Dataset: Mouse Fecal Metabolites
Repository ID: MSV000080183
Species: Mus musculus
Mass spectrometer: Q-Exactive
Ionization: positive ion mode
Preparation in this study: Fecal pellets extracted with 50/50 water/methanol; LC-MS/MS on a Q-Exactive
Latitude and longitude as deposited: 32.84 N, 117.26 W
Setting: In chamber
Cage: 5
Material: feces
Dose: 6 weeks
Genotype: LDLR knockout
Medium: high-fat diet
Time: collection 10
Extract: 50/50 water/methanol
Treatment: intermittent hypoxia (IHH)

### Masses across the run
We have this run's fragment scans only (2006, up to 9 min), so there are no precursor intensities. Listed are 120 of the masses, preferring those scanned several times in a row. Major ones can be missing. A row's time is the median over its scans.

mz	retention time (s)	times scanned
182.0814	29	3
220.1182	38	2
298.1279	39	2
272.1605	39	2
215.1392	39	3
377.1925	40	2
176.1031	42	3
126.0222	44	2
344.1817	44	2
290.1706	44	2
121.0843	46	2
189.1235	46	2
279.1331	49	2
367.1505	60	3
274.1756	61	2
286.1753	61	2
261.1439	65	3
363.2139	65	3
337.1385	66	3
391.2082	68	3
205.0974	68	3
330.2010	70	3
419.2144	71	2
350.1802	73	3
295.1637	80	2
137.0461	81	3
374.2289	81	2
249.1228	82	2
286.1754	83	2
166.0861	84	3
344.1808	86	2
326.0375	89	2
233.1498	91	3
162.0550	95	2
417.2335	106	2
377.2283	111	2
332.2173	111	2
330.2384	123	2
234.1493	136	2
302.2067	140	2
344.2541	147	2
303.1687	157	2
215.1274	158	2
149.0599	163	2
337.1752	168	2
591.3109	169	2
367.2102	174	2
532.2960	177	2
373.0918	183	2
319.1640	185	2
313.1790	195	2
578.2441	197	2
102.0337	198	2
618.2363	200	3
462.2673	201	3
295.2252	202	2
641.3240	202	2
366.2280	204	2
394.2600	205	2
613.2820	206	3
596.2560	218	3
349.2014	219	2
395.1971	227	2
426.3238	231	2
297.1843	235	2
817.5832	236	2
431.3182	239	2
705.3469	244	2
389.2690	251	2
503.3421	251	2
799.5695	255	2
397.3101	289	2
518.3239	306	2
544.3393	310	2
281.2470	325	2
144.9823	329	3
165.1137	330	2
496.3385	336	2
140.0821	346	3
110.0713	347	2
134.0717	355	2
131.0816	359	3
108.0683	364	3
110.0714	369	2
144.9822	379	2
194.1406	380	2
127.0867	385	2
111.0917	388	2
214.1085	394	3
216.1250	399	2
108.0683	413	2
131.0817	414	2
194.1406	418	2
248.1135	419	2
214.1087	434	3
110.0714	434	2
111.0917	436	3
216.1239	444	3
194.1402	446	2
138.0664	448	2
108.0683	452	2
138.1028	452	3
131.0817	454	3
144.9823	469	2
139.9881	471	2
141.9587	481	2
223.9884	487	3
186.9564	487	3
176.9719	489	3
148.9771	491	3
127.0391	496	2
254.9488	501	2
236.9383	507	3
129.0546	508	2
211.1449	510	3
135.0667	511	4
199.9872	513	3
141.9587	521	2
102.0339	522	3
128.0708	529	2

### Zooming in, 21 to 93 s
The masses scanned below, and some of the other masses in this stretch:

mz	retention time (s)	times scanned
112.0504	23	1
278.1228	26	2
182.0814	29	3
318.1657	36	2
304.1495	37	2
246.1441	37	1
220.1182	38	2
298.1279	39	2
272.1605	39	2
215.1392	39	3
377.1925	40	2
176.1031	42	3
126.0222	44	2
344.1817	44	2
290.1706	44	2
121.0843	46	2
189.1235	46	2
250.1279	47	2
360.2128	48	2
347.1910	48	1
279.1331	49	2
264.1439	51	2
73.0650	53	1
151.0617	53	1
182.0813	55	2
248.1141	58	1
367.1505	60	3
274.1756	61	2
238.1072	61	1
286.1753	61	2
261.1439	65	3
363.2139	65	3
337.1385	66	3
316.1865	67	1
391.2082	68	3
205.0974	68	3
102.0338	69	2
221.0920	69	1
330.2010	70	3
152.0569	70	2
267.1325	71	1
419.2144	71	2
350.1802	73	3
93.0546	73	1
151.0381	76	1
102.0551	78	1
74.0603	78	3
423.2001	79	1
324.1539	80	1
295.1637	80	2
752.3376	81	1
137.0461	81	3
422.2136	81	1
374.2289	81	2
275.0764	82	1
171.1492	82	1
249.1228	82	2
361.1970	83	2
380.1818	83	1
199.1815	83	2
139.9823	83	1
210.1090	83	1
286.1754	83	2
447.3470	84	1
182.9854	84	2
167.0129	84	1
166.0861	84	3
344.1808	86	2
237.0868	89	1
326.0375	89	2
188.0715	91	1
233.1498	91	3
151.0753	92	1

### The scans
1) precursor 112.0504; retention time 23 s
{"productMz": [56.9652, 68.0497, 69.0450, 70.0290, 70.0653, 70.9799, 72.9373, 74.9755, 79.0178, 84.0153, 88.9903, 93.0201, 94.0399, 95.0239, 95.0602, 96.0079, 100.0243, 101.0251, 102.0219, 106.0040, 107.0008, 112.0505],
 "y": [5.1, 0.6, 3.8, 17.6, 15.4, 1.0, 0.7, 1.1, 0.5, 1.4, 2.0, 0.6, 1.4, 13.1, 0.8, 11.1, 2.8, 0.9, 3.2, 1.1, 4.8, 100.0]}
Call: Ion C4H6N3O+, likely [M+H]+ of C4H5N3O; structure open.

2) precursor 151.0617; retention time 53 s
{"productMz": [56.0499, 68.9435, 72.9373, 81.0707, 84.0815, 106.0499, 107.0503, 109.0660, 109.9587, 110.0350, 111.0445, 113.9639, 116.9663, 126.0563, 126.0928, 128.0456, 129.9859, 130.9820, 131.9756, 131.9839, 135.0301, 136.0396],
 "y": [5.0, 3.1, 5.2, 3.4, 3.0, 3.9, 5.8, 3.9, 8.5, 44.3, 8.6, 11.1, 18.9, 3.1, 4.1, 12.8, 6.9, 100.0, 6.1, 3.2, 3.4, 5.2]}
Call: Tentative composition C6H7N4O+. The call may need more than this one scan. Some main peaks are unassigned, so the spectrum may be mixed.

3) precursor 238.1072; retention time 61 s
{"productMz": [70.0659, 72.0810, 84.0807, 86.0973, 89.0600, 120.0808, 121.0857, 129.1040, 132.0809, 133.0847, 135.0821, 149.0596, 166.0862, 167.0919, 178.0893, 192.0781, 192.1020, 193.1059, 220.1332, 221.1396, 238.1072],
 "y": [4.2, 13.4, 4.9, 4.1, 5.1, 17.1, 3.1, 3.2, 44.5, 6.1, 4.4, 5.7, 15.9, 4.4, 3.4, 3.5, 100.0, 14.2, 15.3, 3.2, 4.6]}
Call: Ion C12H16NO4+, likely [M+H]+ of C12H15NO4; structure open. Likely class: Carboxylic acids and derivatives.
Peaks:
238.1072 C12H16NO4+ precursor
192.1020 C11H14NO2+ loss of CH2O2
166.0862 C9H12NO2+ loss of C3H4O2
149.0596 C9H9O2+ loss of C3H7NO2
132.0809 C9H10N+ loss of C3H6O4
120.0808 C8H10N+ loss of C4H6O4
89.0600 C4H9O2+ loss of C8H7NO2
86.0973 C5H12N+ loss of C7H4O4
84.0807 C5H10N+ loss of C7H6O4
72.0810 C4H10N+ loss of C8H6O4
70.0659 C4H8N+ loss of C8H8O4
Ranked candidates for C12H15NO4 [M+H]+:
N-lactoyl-phenylalanine, CC(O)C(=O)NC(Cc1ccccc1)C(=O)O 0.06
2-[(2-methoxyacetyl)amino]-3-phenylpropanoic acid, COCC(=O)NC(Cc1ccccc1)C(=O)O 0.04
not listed 0.90

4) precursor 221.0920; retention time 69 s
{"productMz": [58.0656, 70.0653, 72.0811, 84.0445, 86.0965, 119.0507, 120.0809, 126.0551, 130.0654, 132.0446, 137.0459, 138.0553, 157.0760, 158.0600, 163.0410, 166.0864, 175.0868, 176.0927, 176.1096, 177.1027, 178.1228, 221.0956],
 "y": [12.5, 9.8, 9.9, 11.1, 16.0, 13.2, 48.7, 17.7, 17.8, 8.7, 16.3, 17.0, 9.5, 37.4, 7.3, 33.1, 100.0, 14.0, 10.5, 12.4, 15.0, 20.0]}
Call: [M+H]+ of C11H12N2O3; best candidate, uncertain: Oxindolylalanine, NC(CC1C(=O)Nc2ccccc21)C(=O)O.
Peaks:
177.1027 C10H13N2O+ loss of CO2
175.0868 C10H11N2O+ loss of CH2O2
166.0864 C9H12NO2+ loss of C2HNO
158.0600 C10H8NO+ loss of CH5NO2
157.0760 C10H9N2+ loss of CH2O2 + H2O
138.0553 C7H8NO2+ loss of C4H5NO
132.0446 C8H6NO+ loss of C3H7NO2
130.0654 C9H8N+ loss of C2H5NO3
126.0551 C6H8NO2+ loss of C5H5NO
120.0809 C8H10N+ loss of C3H3NO3
84.0445 C4H6NO+ loss of C7H7NO2
70.0653 C4H8N+ loss of C7H5NO3
58.0656 C3H8N+ loss of C8H5NO3
Ranked candidates for C11H12N2O3 [M+H]+:
Oxindolylalanine, NC(CC1C(=O)Nc2ccccc21)C(=O)O 0.56
5-hydroxy-l-tryptophan, NC(Cc1c[nH]c2ccc(O)cc12)C(=O)O 0.04
N=CC(=O)NC(Cc1ccccc1)C(=O)O (in silico) 0.03
not listed 0.37

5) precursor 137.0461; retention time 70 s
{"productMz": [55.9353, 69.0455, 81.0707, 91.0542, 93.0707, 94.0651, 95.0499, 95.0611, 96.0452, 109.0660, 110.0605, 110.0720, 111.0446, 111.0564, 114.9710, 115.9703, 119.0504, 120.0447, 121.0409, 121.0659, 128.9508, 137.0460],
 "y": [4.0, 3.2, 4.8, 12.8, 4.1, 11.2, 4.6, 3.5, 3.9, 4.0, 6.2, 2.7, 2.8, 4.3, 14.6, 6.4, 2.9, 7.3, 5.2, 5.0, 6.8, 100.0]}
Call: Ion C5H5N4O+, likely [M+H]+ of C5H4N4O; structure open.

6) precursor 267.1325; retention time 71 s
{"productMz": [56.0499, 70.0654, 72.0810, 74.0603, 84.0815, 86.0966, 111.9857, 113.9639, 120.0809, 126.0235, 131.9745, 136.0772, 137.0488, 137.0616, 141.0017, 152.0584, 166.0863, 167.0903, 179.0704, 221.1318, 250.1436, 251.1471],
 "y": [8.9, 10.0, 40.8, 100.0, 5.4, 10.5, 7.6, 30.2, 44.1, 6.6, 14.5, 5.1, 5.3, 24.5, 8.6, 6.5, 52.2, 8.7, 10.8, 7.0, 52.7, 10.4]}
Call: [M+H]+ of C13H18N2O4; a weak lead is H-Thr-Phe-OH, CC(O)C(N)C(=O)NC(Cc1ccccc1)C(=O)O or something close to it.
Peaks:
179.0704 C10H11O3+ loss of C3H8N2O
166.0863 C9H12NO2+ loss of C4H7NO2
120.0809 C8H10N+ loss of C5H9NO4
86.0966 C5H12N+ loss of C8H7NO4
84.0815 C5H10N+ loss of C8H9NO4
74.0603 C3H8NO+ loss of C10H11NO3
72.0810 C4H10N+ loss of C9H9NO4
70.0654 C4H8N+ loss of C9H11NO4
56.0499 C3H6N+
Ranked candidates for C13H18N2O4 [M+H]+:
H-Thr-Phe-OH, CC(O)C(N)C(=O)NC(Cc1ccccc1)C(=O)O 0.29
not listed 0.71

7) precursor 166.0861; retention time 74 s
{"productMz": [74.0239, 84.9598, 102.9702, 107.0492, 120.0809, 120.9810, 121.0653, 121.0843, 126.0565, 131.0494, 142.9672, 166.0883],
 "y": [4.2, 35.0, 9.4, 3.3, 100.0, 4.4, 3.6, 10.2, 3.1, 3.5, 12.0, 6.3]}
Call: [M+H]+ of C9H11NO2, probably Phenylalanine, NC(Cc1ccccc1)C(=O)O.
Peaks:
166.0883 C9H12NO2+ precursor
120.0809 C8H10N+ phenylalanine immonium
74.0239 C2H4NO2+ loss of C7H8
Ranked candidates for C9H11NO2 [M+H]+:
Phenylalanine, NC(Cc1ccccc1)C(=O)O 0.82
not listed 0.18

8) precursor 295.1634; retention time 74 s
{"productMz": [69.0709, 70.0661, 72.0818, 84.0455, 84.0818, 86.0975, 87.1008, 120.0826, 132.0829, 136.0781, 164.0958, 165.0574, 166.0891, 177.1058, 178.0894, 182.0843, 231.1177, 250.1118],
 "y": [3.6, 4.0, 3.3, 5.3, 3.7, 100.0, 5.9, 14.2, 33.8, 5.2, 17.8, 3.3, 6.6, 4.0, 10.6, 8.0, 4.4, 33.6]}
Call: [M+H]+ of C15H22N2O4; a weak lead is H-Leu-Tyr-OH, CC(C)CC(N)C(=O)NC(Cc1ccc(O)cc1)C(=O)O or something close to it. A better scan would help confirm this.
Peaks:
164.0958 C9H12N2O+•
86.0975 C5H12N+
84.0455 C4H6NO+
Ranked candidates for C15H22N2O4 [M+H]+:
H-Leu-Tyr-OH, CC(C)CC(N)C(=O)NC(Cc1ccc(O)cc1)C(=O)O 0.41
Ile-Tyr, CCC(C)C(N)C(=O)NC(Cc1ccc(O)cc1)C(=O)O 0.07
not listed 0.52

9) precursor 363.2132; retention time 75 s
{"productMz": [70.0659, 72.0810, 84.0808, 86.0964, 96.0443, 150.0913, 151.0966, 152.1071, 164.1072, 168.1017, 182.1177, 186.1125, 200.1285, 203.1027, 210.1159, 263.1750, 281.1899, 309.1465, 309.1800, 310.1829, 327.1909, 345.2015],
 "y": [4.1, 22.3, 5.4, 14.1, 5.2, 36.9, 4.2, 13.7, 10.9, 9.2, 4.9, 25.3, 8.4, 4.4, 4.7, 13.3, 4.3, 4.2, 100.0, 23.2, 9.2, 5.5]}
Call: Ion C16H31N2O7+, likely [M+H]+ of C16H30N2O7; structure open.
Peaks:
345.2015 C16H29N2O6+ loss of H2O
327.1909 C16H27N2O5+ loss of 2 H2O
309.1800 C16H25N2O4+ loss of 3 H2O
263.1750 C15H23N2O2+
203.1027 C8H15N2O4+ loss of C8H16O3
200.1285 C10H18NO3+ loss of C6H13NO4
186.1125 C9H16NO3+ loss of C7H15NO4
182.1177 C10H16NO2+ loss of C6H15NO5
168.1017 C9H14NO2+ loss of C7H17NO5
164.1072 C10H14NO+
152.1071 C9H14NO+
150.0913 C9H12NO+
96.0443 C5H6NO+
86.0964 C5H12N+
84.0808 C5H10N+
72.0810 C4H10N+
70.0659 C4H8N+

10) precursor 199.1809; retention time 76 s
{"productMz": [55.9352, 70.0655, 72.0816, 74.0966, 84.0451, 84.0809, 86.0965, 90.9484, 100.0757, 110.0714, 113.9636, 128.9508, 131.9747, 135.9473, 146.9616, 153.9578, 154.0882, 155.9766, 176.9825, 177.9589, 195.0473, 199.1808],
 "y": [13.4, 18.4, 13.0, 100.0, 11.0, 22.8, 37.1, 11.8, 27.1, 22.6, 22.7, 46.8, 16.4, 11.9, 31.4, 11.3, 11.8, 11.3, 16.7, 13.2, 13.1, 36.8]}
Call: Ion C11H23N2O+, likely [M+H]+ of C11H22N2O; structure open.

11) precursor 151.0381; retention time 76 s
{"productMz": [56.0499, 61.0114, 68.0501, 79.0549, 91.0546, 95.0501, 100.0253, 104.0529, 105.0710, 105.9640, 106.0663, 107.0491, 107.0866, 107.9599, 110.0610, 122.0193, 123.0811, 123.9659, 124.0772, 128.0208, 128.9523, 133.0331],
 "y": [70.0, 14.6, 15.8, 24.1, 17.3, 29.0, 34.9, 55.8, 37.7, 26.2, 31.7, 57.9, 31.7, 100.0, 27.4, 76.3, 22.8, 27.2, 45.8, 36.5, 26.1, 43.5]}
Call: Tentative composition C8H7O3+. A better scan would help confirm this. Some main peaks are unassigned, so the spectrum may be mixed.

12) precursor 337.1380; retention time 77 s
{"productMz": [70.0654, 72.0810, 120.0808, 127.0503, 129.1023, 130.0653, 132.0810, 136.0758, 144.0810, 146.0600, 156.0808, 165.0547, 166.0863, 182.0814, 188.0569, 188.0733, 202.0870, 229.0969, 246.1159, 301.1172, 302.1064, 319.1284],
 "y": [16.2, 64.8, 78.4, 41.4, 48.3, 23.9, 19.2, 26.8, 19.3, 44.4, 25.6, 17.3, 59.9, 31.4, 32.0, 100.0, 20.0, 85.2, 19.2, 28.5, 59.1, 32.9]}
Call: Ion C16H21N2O6+, likely [M+H]+ of C16H20N2O6; structure open. Likely class: Carboxylic acids and derivatives. A better scan would help confirm this.
Peaks:
319.1284 C16H19N2O5+ loss of H2O
301.1172 C16H17N2O4+ loss of 2 H2O
229.0969 C13H13N2O2+ loss of C3H8O4
202.0870 C12H12NO2+ loss of C4H9NO4
188.0569 C10H8N2O2+•
182.0814 C9H12NO3+ loss of C7H9NO3
166.0863 C9H12NO2+ loss of C7H9NO4
165.0547 C9H9O3+ loss of C7H12N2O3
156.0808 C11H10N+ loss of C5H11NO6
146.0600 C9H8NO+ loss of C7H13NO5
144.0810 C10H10N+ loss of C6H11NO6
136.0758 C8H10NO+
132.0810 C9H10N+
130.0653 C9H8N+
129.1023 C6H13N2O+
127.0503 C5H7N2O2+
120.0808 C8H10N+
72.0810 C4H10N+
70.0654 C4H8N+

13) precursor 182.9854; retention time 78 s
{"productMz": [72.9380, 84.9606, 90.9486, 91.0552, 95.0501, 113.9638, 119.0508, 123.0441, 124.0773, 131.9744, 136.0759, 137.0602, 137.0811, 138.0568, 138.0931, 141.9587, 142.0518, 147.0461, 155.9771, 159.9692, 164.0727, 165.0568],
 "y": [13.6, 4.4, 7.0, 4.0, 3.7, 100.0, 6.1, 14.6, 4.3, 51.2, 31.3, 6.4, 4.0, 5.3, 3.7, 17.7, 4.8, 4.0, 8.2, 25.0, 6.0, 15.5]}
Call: Reads as iron adduct ion (FeC5H7N2O2+).

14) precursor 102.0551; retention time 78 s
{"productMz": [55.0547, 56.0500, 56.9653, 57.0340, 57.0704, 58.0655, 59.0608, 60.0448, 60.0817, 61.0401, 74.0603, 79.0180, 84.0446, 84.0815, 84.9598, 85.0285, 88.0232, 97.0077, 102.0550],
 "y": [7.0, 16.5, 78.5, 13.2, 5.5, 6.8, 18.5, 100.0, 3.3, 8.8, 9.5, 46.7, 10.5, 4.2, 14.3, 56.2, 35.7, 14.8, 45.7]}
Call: The ion is C4H8NO2+.

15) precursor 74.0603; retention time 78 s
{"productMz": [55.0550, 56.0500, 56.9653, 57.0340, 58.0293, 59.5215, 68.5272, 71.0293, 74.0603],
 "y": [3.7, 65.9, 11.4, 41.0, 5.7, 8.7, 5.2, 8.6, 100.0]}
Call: The ion is C3H8NO+. Possibly formed in the source.
Peaks:
74.0603 C3H8NO+ precursor
58.0293 C2H4NO+ loss of CH4
57.0340 C3H5O+ loss of NH3
56.0500 C3H6N+ loss of H2O

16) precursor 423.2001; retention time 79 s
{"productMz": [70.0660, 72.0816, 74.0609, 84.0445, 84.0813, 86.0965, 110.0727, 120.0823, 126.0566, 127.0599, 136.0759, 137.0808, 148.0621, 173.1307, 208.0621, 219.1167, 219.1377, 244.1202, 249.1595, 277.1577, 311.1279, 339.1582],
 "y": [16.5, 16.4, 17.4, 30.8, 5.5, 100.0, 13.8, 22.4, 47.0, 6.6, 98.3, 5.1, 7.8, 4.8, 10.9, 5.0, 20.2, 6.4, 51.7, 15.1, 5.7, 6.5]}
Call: By mass alone: 86.0965 C5H12N+, 84.0813 C5H10N+, 84.0445 C4H6NO+, 74.0609 C3H8NO+, 72.0816 C4H10N+, 70.0660 C4H8N+. Possible markers: 86.0965 (leucine or isoleucine immonium), 84.0445 (glutamate or glutamine fragment), 70.0660 (proline immonium).

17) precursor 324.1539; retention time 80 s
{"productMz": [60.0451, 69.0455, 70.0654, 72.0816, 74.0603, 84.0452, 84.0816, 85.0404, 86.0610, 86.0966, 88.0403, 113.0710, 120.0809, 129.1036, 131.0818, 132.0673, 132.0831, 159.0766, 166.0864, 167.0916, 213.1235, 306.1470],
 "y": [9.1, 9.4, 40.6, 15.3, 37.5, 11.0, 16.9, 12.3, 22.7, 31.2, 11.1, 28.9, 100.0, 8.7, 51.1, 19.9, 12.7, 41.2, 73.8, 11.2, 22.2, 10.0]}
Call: [M+H]+ of C15H21N3O5; a weak lead is Gly-Thr-Phe, CC(O)C(NC(=O)CN)C(=O)NC(Cc1ccccc1)C(=O)O or something close to it.
Peaks:
306.1470 C15H20N3O4+ loss of H2O
213.1235 C10H17N2O3+ loss of C5H5NO2
166.0864 C9H12NO2+ loss of C6H10N2O3
159.0766 C6H11N2O3+ loss of C9H11NO2
132.0673 C8H8N2+•
131.0818 C5H11N2O2+ loss of C10H11NO3
120.0809 C8H10N+
113.0710 C5H9N2O+
88.0403 C3H6NO2+
86.0966 C5H12N+
86.0610 C4H8NO+
85.0404 C3H5N2O+
84.0816 C5H10N+
84.0452 C4H6NO+
74.0603 C3H8NO+
72.0816 C4H10N+
70.0654 C4H8N+
69.0455 C3H5N2+
60.0451 C2H6NO+

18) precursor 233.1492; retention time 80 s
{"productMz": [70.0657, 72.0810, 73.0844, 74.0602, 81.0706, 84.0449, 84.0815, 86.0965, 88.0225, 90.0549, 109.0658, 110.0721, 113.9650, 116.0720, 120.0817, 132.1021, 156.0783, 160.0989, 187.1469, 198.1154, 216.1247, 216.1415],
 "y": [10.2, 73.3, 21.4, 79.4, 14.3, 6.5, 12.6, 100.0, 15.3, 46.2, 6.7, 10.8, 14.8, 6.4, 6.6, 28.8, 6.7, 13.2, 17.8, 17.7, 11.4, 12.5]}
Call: Ion C10H21N2O4+, likely [M+H]+ of C10H20N2O4; structure open. Likely class: Carboxylic acids and derivatives.
Peaks:
216.1247 C10H18NO4+ loss of NH3
160.0989 C10H12N2+•
132.1021 C6H14NO2+ loss of C4H7NO2
120.0817 C8H10N+
109.0658 C7H9O+
90.0549 C3H8NO2+ loss of C7H13NO2
86.0965 C5H12N+ loss of C5H9NO4
84.0815 C5H10N+ loss of C5H11NO4
84.0449 C4H6NO+ loss of C6H15NO3
81.0706 C6H9+ loss of C4H12N2O4
74.0602 C3H8NO+ loss of C7H13NO3
72.0810 C4H10N+ loss of C6H11NO4
70.0657 C4H8N+ loss of C6H13NO4
Ranked candidates for C10H20N2O4 [M+H]+:
Threonylleucine, CC(C)CC(NC(=O)C(N)C(C)O)C(=O)O 0.12
Thr-Ile, CCC(C)C(NC(=O)C(N)C(C)O)C(=O)O 0.08
not listed 0.80

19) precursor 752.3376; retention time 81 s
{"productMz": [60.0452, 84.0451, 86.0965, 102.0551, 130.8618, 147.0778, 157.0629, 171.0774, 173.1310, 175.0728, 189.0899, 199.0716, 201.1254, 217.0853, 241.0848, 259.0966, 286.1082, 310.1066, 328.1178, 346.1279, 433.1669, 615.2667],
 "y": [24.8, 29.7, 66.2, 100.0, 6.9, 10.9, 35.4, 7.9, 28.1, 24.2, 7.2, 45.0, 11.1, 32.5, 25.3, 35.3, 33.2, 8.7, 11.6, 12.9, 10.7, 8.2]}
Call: Tentative composition C29H50N7O16+.
Peaks:
217.0853 C13H13O3+
201.1254 C12H15N3+•
175.0728 C7H7N6+
171.0774 C7H11N2O3+
157.0629 C9H7N3+•
102.0551 C4H8NO2+
86.0965 C5H12N+
84.0451 C4H6NO+
60.0452 C2H6NO+

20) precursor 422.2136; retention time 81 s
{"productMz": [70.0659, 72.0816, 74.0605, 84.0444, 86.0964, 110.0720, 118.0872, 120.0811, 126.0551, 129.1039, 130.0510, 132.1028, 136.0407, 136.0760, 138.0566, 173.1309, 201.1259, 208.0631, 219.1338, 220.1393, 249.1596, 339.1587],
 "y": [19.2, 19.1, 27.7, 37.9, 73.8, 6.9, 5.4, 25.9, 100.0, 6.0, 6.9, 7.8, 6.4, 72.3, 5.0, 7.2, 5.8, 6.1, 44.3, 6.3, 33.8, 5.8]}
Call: Tentative composition C17H32N3O9+. Another ion of the same compound would help confirm this.
Peaks:
249.1596 C14H21N2O2+
219.1338 C9H19N2O4+
136.0760 C8H10NO+
132.1028 C6H14NO2+
130.0510 C5H8NO3+
126.0551 C6H8NO2+
120.0811 C8H10N+
118.0872 C5H12NO2+
110.0720 C5H8N3+
86.0964 C5H12N+
84.0444 C4H6NO+
74.0605 C3H8NO+
72.0816 C4H10N+
70.0659 C4H8N+

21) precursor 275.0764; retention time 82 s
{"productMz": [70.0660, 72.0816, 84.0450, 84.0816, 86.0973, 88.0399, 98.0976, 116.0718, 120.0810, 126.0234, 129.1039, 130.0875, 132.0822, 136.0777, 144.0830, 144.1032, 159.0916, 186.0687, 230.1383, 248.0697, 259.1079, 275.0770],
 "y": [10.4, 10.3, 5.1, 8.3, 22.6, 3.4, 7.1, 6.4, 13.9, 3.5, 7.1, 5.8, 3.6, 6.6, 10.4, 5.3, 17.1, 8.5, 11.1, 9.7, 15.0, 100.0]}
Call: By mass alone: 120.0810 C8H10N+, 116.0718 C5H10NO2+, 88.0399 C3H6NO2+, 84.0816 C5H10N+, 84.0450 C4H6NO+, 72.0816 C4H10N+, 70.0660 C4H8N+. Possible markers: 120.0810 (phenylalanine immonium), 84.0816 (lysine or pipecolate immonium), 84.0450 (glutamate or glutamine fragment).

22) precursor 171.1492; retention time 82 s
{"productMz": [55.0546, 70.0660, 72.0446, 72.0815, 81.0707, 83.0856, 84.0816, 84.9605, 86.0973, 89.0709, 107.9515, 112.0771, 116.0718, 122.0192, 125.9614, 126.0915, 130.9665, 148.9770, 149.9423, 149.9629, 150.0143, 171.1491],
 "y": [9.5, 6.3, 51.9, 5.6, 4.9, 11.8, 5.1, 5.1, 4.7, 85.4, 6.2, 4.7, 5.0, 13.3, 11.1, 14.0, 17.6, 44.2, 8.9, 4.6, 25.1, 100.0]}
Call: [M+H]+ of C9H18N2O; best candidate, uncertain: 3-Cyclohexyl-1,1-dimethylurea, CN(C)C(=O)NC1CCCCC1.
Peaks:
171.1491 C9H19N2O+ precursor
126.0915 C7H12NO+ loss of C2H7N
89.0709 C3H9N2O+ loss of C6H10
86.0973 C5H12N+ loss of C4H7NO
84.0816 C5H10N+ loss of C4H9NO
83.0856 C6H11+ loss of C3H8N2O
81.0707 C6H9+ loss of C3H10N2O
72.0815 C4H10N+ loss of C5H9NO
72.0446 C3H6NO+ loss of C6H13N
70.0660 C4H8N+ loss of C5H11NO
55.0546 C4H7+ loss of C5H12N2O
Ranked candidates for C9H18N2O [M+H]+:
3-Cyclohexyl-1,1-dimethylurea, CN(C)C(=O)NC1CCCCC1 0.60
not listed 0.40

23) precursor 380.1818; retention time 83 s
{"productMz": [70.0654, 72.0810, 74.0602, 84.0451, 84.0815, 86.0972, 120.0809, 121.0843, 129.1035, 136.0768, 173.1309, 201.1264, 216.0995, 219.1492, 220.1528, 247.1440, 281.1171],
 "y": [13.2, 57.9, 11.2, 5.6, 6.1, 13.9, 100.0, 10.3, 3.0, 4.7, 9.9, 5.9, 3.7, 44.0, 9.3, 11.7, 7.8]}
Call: Likely Val-Phe-Asp, CC(C)C(N)C(=O)NC(Cc1ccccc1)C(=O)NC(CC(=O)O)C(=O)O or a close isomer (C18H25N3O6, [M+H]+). Likely class: Polypeptides.
Peaks:
247.1440 C14H19N2O2+ loss of C4H7NO4
219.1492 C13H19N2O+ loss of C5H7NO5
136.0768 C8H10NO+
120.0809 C8H10N+
86.0972 C5H12N+
84.0815 C5H10N+
84.0451 C4H6NO+
74.0602 C3H8NO+
72.0810 C4H10N+
70.0654 C4H8N+

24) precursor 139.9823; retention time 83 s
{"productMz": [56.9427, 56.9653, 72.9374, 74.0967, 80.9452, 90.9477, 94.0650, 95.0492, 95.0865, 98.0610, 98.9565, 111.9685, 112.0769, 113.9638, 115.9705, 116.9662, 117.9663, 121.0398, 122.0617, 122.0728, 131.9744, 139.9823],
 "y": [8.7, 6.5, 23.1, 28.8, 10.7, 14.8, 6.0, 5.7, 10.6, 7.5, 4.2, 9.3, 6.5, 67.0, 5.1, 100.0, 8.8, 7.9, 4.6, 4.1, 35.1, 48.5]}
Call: Reads as inorganic or metal-containing ion.

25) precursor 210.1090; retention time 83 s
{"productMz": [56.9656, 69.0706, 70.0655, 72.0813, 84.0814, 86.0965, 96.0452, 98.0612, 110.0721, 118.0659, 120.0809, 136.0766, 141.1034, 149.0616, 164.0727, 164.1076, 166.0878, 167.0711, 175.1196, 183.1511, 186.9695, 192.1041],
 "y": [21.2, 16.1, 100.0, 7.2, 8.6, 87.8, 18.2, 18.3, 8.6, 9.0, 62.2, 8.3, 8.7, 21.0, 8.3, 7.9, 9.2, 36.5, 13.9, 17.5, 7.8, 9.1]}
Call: By mass alone: 141.1034 C7H13N2O+, 86.0965 C5H12N+, 84.0814 C5H10N+, 72.0813 C4H10N+, 70.0655 C4H8N+, 69.0706 C5H9+. Possible markers: 86.0965 (leucine or isoleucine immonium), 70.0655 (proline immonium).

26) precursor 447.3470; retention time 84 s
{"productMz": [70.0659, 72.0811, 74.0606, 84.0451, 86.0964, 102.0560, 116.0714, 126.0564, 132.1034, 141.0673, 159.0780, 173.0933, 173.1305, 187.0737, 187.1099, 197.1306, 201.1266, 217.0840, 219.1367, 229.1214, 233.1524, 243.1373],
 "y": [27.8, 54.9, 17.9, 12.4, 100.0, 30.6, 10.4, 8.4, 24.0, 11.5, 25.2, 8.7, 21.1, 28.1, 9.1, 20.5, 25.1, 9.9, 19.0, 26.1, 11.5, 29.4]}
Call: By mass alone: 116.0714 C5H10NO2+, 102.0560 C4H8NO2+, 86.0964 C5H12N+, 84.0451 C4H6NO+, 74.0606 C3H8NO+, 72.0811 C4H10N+, 70.0659 C4H8N+. Possible markers: 86.0964 (leucine or isoleucine immonium), 70.0659 (proline immonium).

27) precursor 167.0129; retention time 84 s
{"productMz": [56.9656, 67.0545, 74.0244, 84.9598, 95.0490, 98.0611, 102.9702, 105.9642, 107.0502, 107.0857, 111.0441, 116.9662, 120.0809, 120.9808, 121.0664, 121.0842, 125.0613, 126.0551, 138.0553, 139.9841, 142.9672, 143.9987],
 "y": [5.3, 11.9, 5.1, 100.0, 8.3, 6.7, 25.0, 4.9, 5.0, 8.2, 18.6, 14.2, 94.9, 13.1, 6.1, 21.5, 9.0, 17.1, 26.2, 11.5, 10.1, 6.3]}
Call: Reads as inorganic or metal-containing ion.

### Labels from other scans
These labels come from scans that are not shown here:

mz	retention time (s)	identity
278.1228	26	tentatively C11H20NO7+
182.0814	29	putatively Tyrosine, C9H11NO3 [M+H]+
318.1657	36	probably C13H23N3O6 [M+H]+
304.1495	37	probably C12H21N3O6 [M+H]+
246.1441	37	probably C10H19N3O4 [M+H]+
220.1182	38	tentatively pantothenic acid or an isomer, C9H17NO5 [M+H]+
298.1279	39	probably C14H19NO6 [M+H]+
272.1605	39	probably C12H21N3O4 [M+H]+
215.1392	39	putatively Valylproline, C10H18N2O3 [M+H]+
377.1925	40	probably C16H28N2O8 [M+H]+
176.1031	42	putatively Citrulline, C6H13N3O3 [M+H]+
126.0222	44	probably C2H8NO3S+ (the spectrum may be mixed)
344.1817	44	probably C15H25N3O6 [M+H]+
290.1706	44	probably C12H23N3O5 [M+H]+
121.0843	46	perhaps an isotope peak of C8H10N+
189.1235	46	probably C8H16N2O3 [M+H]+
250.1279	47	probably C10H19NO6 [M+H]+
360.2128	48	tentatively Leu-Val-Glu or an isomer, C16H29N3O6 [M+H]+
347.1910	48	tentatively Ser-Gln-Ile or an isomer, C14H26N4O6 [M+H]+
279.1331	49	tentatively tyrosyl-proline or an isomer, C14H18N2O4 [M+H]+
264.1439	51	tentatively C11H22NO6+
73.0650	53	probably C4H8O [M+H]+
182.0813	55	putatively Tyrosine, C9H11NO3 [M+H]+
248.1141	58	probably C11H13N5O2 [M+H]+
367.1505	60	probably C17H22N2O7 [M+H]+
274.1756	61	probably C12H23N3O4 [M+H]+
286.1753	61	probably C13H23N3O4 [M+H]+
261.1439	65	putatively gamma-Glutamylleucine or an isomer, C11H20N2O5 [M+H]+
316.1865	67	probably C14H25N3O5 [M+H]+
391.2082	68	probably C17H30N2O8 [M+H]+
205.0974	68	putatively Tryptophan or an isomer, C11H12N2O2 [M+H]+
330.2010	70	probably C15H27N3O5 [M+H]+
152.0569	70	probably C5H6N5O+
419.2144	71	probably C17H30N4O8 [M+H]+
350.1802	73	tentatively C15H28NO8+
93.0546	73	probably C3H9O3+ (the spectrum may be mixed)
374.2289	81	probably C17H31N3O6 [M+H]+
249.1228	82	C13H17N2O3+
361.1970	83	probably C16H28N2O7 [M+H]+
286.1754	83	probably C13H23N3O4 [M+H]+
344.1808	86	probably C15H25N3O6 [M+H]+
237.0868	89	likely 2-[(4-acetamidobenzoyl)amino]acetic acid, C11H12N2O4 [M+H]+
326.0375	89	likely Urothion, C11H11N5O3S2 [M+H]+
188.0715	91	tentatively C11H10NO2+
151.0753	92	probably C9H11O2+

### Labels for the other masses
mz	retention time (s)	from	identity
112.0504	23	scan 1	probably C4H5N3O [M+H]+
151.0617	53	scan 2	tentatively C6H7N4O+ (the spectrum may be mixed)
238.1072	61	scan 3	probably C12H15NO4 [M+H]+
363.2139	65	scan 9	probably C16H30N2O7 [M+H]+
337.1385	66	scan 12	probably C16H20N2O6 [M+H]+
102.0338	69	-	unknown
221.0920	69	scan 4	tentatively Oxindolylalanine, C11H12N2O3 [M+H]+
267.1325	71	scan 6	tentatively H-Thr-Phe-OH or an isomer, C13H18N2O4 [M+H]+
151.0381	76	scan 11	tentatively C8H7O3+ (the spectrum may be mixed)
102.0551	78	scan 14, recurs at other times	probably C4H8NO2+ (perhaps background, or a peak's tail)
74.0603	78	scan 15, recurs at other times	C3H8NO+ (perhaps background, or a peak's tail)
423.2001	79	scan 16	unknown
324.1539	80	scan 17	tentatively Gly-Thr-Phe or an isomer, C15H21N3O5 [M+H]+
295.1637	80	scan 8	tentatively H-Leu-Tyr-OH or an isomer, C15H22N2O4 [M+H]+
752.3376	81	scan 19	tentatively C29H50N7O16+
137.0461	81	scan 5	probably C5H4N4O [M+H]+
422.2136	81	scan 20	tentatively C17H32N3O9+
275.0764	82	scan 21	unknown
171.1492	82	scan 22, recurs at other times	tentatively 3-Cyclohexyl-1,1-dimethylurea, C9H18N2O [M+H]+ (perhaps background, or a peak's tail)
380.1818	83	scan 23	likely Val-Phe-Asp or an isomer, C18H25N3O6 [M+H]+
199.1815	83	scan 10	probably C11H22N2O [M+H]+
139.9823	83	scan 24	probably an inorganic or metal-containing ion
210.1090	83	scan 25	unknown
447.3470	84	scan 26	unknown
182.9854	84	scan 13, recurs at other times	probably an iron adduct ion (perhaps background, or a peak's tail)
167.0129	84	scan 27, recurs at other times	probably an inorganic or metal-containing ion (perhaps background, or a peak's tail)
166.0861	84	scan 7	likely Phenylalanine, C9H11NO2 [M+H]+
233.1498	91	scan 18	probably C10H20N2O4 [M+H]+